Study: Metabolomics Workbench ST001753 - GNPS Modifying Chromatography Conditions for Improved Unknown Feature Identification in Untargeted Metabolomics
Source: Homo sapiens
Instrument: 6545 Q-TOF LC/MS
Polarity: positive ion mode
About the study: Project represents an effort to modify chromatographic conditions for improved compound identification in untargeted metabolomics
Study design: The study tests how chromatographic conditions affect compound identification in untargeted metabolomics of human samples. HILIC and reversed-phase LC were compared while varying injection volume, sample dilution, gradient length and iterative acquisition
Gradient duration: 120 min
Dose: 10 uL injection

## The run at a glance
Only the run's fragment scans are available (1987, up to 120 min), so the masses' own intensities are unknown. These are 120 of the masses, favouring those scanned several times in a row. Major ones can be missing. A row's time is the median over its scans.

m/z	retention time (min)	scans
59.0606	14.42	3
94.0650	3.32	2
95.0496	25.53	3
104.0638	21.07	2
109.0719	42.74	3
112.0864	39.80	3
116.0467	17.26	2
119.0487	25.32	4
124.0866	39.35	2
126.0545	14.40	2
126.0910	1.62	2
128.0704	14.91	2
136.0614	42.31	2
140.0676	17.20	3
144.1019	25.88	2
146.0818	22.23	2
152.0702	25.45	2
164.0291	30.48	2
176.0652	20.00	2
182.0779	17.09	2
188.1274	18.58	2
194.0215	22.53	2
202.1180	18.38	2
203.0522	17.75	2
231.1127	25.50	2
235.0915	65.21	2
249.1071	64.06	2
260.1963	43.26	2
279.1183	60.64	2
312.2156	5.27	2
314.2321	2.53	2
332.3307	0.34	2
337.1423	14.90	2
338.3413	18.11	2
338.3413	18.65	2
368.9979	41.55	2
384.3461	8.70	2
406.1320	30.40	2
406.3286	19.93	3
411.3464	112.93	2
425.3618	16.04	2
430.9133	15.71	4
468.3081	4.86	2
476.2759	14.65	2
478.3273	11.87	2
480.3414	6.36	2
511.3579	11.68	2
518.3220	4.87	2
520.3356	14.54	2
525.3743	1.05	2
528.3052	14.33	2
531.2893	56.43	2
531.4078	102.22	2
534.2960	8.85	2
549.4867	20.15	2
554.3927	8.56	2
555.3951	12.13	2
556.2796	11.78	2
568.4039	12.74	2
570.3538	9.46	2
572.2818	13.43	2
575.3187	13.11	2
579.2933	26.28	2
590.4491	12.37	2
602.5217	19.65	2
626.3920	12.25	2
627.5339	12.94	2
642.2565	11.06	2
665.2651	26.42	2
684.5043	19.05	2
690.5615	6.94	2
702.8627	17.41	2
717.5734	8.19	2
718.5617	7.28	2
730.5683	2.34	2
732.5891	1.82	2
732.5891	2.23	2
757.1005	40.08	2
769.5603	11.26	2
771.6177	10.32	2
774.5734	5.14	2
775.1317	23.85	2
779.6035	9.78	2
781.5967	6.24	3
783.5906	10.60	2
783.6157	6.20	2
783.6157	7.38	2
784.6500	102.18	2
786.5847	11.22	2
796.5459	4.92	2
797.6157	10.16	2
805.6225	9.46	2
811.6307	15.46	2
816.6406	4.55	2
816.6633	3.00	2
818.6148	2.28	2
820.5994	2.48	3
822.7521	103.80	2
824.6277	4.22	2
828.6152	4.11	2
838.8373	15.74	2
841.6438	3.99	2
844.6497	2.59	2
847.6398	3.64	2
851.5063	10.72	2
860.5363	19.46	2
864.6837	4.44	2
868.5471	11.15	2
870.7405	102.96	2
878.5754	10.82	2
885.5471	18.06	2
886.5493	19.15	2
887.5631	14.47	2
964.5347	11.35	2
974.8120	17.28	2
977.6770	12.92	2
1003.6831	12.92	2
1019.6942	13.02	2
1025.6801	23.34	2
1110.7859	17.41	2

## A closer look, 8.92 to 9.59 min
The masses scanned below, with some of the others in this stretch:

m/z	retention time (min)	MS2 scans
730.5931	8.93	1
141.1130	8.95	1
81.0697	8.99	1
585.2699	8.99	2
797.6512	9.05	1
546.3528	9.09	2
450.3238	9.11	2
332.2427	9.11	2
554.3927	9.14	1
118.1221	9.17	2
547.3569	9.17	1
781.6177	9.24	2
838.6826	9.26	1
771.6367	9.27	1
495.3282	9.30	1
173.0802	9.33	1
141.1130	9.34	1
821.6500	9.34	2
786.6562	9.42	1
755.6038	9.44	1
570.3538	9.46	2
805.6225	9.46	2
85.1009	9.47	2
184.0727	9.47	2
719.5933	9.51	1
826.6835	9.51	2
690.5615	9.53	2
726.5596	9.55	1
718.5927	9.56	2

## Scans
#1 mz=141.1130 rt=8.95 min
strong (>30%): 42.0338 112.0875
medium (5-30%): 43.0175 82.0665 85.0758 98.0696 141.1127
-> C6H12N4, [M+H]+: Methenamine or an isomer (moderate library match). C1N2CN3CN1CN(C2)C3.
Peak assignments: 42.0338: C2H4N+ | 85.0758: C4H9N2+ | 112.0875: C5H10N3+ | 141.1127: C6H13N4+ precursor

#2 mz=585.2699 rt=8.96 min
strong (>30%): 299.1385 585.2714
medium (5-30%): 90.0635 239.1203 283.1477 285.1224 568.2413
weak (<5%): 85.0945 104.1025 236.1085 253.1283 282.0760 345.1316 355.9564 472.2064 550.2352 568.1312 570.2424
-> Likely formula C33H36N4O6 ([M+H]+, ion C33H37N4O6+). Class: Tetrapyrroles and derivatives.
Peak assignments: 236.1085: C16H14NO+ | 253.1283: C11H17N4O3+ | 282.0760: C16H12NO4+ | 283.1477: C22H19+ | 285.1224: C16H17N2O3+ | 299.1385: C17H19N2O3+ | 550.2352: C33H32N3O5+ | 568.2413: C33H34N3O6+ | 585.2714: C33H37N4O6+ precursor
Chance of each structure for C33H36N4O6 [M+H]+: C=CC1=C(C)C(=O)NC1=Cc1[nH]c(Cc2[nH]c(C=C3NC(=O)C(C)=C3C=C)c(C)c2CCC(=O)O)c(CCC(=O)O)c1C, p=0.09 | C=Cc1c(Cc2[nH]c(C=C3NC(=O)C(C)=C3CCC(=O)O)c(C)c2C=C)[nH]c(C=C2NC(=O)C(C)=C2CCC(=O)O)c1C, p=0.04 | not listed, p=0.87

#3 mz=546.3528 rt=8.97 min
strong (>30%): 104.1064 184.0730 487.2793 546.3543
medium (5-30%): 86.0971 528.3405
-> Ion formula probably C26H54NNaO7P+. Class: Glycerophospholipids.
Peak assignments: 86.0971: C5H12N+ | 104.1064: C5H14NO+ | 487.2793: C23H45NaO7P+ | 528.3405: C26H52NNaO6P+ | 546.3543: C26H54NNaO7P+ precursor

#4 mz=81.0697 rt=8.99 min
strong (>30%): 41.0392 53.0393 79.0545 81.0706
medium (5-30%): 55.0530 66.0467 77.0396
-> Ion formula probably C6H9+.
Peak assignments: 41.0392: C3H5+ | 53.0393: C4H5+ | 81.0706: C6H9+ precursor

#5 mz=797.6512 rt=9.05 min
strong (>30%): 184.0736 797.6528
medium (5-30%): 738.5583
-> Ion formula C46H90N2O6P+; adduct and structure open. Class: Sphingolipids.
Peak assignments: 184.0736: C5H15NO4P+ | 797.6528: C46H90N2O6P+ precursor

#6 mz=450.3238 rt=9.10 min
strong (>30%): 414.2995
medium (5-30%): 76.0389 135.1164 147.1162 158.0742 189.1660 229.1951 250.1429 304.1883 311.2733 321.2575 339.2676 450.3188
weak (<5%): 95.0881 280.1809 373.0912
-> Glycoursodeoxycholic acid, CC(CCC(=O)NCC(=O)O)C1CCC2C3C(O)CC4CC(O)CCC4(C)C3CCC12C or a close isomer (C26H43NO5, [M+H]+). Class: Steroids and steroid derivatives.
Peak assignments: 76.0389: C2H6NO2+ | 135.1164: C10H15+ | 147.1162: C11H15+ | 229.1951: C17H25+ | 250.1429: C14H20NO3+ | 311.2733: C23H35+ | 321.2575: C24H33+ | 339.2676: C24H35O+ | 414.2995: C26H40NO3+ | 450.3188: C26H44NO5+ precursor

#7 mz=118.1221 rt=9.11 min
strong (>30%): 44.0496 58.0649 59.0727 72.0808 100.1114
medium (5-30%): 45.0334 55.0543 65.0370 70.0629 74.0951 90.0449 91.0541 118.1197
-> [M+H]+ of C6H15NO. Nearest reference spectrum N,N-Diethylethanolamine, CCN(CC)CCO; the fit is partial, so an isomer is as likely. Class: Organic nitrogen compounds > Organonitrogen compounds.
Peak assignments: 44.0496: C2H6N+ | 45.0334: C2H5O+ | 58.0649: C3H8N+ | 72.0808: C4H10N+ | 100.1114: C6H14N+

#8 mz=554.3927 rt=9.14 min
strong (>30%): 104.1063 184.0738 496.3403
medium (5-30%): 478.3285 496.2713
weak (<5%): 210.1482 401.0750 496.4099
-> Ion formula probably C26H57N3O7P+.
Peak assignments: 104.1063: C5H14NO+ | 184.0738: C5H15NO4P+ | 210.1482: C12H20NO2+ | 478.3285: C24H49NO6P+ | 496.3403: C24H51NO7P+

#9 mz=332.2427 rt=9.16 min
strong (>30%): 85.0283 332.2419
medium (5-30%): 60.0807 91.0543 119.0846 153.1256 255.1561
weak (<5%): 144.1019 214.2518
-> Level 3: CAR 10:0;O | C17H33NO5 | [M+H]+.
Peak assignments: 60.0807: C3H10N+ | 85.0283: C4H5O2+ | 91.0543: C7H7+ | 119.0846: C9H11+ | 144.1019: C7H14NO2+ | 214.2518: C14H32N+ | 332.2419: C17H34NO5+ precursor

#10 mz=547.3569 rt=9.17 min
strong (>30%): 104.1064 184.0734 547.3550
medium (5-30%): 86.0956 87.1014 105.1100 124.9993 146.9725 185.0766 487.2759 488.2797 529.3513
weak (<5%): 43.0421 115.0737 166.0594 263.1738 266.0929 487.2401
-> A weak lead: LPC 20:3, C28H52NO7P, [M+H]+. What was isolated is the M+1 isotope of that ion.

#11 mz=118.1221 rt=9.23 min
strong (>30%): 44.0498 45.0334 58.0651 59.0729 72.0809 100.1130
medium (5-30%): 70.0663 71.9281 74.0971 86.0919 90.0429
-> Likely N,N-Diethylethanolamine, CCN(CC)CCO (C6H15NO, [M+H]+).
Peak assignments: 44.0498: C2H6N+ | 45.0334: C2H5O+ | 58.0651: C3H8N+ | 72.0809: C4H10N+ | 74.0971: C4H12N+ | 100.1130: C6H14N+
Chance of each structure for C6H15NO [M+H]+: N,N-Diethylethanolamine, CCN(CC)CCO, p=0.79 | not listed, p=0.21

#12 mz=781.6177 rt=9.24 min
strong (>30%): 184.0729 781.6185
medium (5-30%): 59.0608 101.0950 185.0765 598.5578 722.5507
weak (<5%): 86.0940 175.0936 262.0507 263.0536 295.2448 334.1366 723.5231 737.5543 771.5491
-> Ion formula probably C45H86N2O6P+.
Peak assignments: 59.0608: C2H7N2+ | 184.0729: C5H15NO4P+ | 598.5578: C40H72NO2+ | 722.5507: C42H77NO6P+ | 737.5543: C42H78N2O6P+ | 781.6185: C45H86N2O6P+ precursor

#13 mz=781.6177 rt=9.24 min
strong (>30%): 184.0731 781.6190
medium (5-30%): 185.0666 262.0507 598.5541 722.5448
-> Ion formula C43H87N2NaO6P+; adduct and structure open. Class: Sphingolipids.
Peak assignments: 722.5448: C40H78NNaO6P+ | 781.6190: C43H87N2NaO6P+ precursor

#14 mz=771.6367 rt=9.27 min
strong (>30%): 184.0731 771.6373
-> Level 3: SM 39:2;O2 | C44H87N2O6P | [M+H]+.
Peak assignments: 184.0731: C5H15NO4P+ | 771.6373: C44H88N2O6P+ precursor

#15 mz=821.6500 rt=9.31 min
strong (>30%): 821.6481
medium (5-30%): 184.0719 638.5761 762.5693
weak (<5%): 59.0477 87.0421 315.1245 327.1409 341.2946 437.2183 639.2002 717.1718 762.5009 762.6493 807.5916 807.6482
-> Ion formula C46H91N2NaO6P+; adduct and structure open.

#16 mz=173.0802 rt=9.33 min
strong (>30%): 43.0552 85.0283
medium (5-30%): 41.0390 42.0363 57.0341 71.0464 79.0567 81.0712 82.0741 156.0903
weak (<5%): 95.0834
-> Ion formula probably C8H13O4+. The call may need more than this one scan.
Peak assignments: 41.0390: C3H5+ | 43.0552: C3H7+ | 57.0341: C3H5O+ | 85.0283: C4H5O2+
Chance of each structure for C8H12O4 [M+H]+: (5-oxooxolan-3-yl) 2-methylpropanoate, CC(C)C(=O)OC1COC(=O)C1, p=0.08 | (5-oxooxolan-2-yl) 2-methylpropanoate, CC(C)C(=O)OC1CCC(=O)O1, p=0.03 | not listed, p=0.89

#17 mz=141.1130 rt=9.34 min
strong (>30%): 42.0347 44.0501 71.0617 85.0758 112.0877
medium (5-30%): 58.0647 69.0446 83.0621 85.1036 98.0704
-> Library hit: Methenamine; C6H12N4; [M+H]+; C1N2CN3CN1CN(C2)C3. Belongs to Organoheterocyclic compounds / Triazinanes.
Peak assignments: 42.0347: C2H4N+ | 44.0501: C2H6N+ | 58.0647: C3H8N+ | 69.0446: C3H5N2+ | 85.0758: C4H9N2+ | 98.0704: C4H8N3+ | 112.0877: C5H10N3+

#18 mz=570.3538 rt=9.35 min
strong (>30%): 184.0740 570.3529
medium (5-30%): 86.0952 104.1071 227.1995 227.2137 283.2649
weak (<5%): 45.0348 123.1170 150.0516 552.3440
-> Likely the lipid LPC 22:5 (C30H52NO7P, [M+H]+).
Peak assignments: 104.1071: C5H14NO+ | 123.1170: C9H15+ | 184.0740: C5H15NO4P+ | 227.1995: C14H27O2+ | 283.2649: C18H35O2+ | 552.3440: C30H51NO6P+ | 570.3529: C30H53NO7P+ precursor

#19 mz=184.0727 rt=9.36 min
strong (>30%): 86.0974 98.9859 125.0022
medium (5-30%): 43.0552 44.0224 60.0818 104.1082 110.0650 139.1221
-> Ion formula probably C5H15NO4P+. The call may need more than this one scan.

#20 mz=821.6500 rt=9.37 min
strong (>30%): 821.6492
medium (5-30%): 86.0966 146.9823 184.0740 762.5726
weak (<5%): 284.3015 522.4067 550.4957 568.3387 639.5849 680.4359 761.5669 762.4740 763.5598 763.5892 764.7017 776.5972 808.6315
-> Likely formula C46H91N2O6P ([M+Na]+, ion C46H91N2NaO6P+).
Peak assignments: 86.0966: C5H12N+ | 146.9823: C2H5NaO4P+ | 762.5726: C43H82NNaO6P+ | 776.5972: C44H84NNaO6P+ | 821.6492: C46H91N2NaO6P+ precursor

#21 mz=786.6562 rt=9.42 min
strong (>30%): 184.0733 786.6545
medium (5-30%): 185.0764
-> Likely the lipid SM 40:2;O2 (C45H89N2O6P, [M+H]+). What was isolated is the M+1 isotope of that ion.

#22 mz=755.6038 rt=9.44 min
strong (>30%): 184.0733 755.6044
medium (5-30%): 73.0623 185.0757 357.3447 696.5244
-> Level 3: SM 38:3;O2 | C43H83N2O6P | [M+H]+. Sum composition; the individual chains are not resolved.
Peak assignments: 184.0733: C5H15NO4P+ | 755.6044: C43H84N2O6P+ precursor

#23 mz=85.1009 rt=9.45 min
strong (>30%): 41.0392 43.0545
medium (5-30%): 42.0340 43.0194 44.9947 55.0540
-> Ion formula C6H13+; adduct and structure open.
Peak assignments: 41.0392: C3H5+ | 43.0545: C3H7+ | 55.0540: C4H7+

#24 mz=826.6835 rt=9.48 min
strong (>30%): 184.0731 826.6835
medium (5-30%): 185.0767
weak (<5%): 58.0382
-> Ion formula probably C47H93N3O6P+. This ion alone may not settle the call.
Peak assignments: 184.0731: C5H15NO4P+ | 826.6835: C47H93N3O6P+ precursor

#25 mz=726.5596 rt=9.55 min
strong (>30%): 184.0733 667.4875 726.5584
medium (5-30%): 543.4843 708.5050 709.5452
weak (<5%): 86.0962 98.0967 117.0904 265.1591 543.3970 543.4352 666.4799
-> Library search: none. No confident formula. Mass differences fit C3H9N to 667.4875. By mass alone: 98.0967 C6H12N+.

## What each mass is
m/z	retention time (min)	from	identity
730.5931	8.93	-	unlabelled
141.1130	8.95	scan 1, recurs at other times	tentatively Methenamine or an isomer, C6H12N4 [M+H]+, usually a lab contaminant (perhaps background, or a peak's tail)
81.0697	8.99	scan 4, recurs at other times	tentatively C6H9+ (perhaps background, or a peak's tail)
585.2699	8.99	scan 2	probably C33H36N4O6 [M+H]+
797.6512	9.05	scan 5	C46H90N2O6P+
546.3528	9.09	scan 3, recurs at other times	tentatively C26H54NNaO7P+ (perhaps background, or a peak's tail)
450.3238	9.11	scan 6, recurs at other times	Glycoursodeoxycholic acid or an isomer, C26H43NO5 [M+H]+ (perhaps background, or a peak's tail)
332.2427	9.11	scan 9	CAR 10:0;O, C17H33NO5 [M+H]+
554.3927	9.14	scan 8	tentatively C26H57N3O7P+
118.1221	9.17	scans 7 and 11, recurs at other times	likely N,N-Diethylethanolamine, C6H15NO [M+H]+, usually a lab contaminant (perhaps background, or a peak's tail)
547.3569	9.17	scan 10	perhaps an isotope peak of C28H53NO7P+
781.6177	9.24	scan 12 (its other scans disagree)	tentatively C45H86N2O6P+
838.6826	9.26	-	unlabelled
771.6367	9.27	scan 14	SM 39:2;O2, C44H87N2O6P [M+H]+
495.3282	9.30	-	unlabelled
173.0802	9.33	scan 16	tentatively C8H13O4+
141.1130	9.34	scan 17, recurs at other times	putatively Methenamine, C6H12N4 [M+H]+, usually a lab contaminant (perhaps background, or a peak's tail)
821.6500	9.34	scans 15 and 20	probably C46H91N2O6P [M+Na]+
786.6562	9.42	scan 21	perhaps an isotope peak of C45H90N2O6P+
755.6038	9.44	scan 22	SM 38:3;O2, C43H83N2O6P [M+H]+
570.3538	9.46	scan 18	likely LPC 22:5, C30H52NO7P [M+H]+
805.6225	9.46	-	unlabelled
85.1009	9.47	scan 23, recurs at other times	C6H13+ (perhaps background, or a peak's tail)
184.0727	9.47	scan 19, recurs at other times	tentatively C5H15NO4P+ (perhaps background, or a peak's tail)
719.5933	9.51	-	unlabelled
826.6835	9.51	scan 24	tentatively C47H93N3O6P+
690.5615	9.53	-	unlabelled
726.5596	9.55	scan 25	unlabelled
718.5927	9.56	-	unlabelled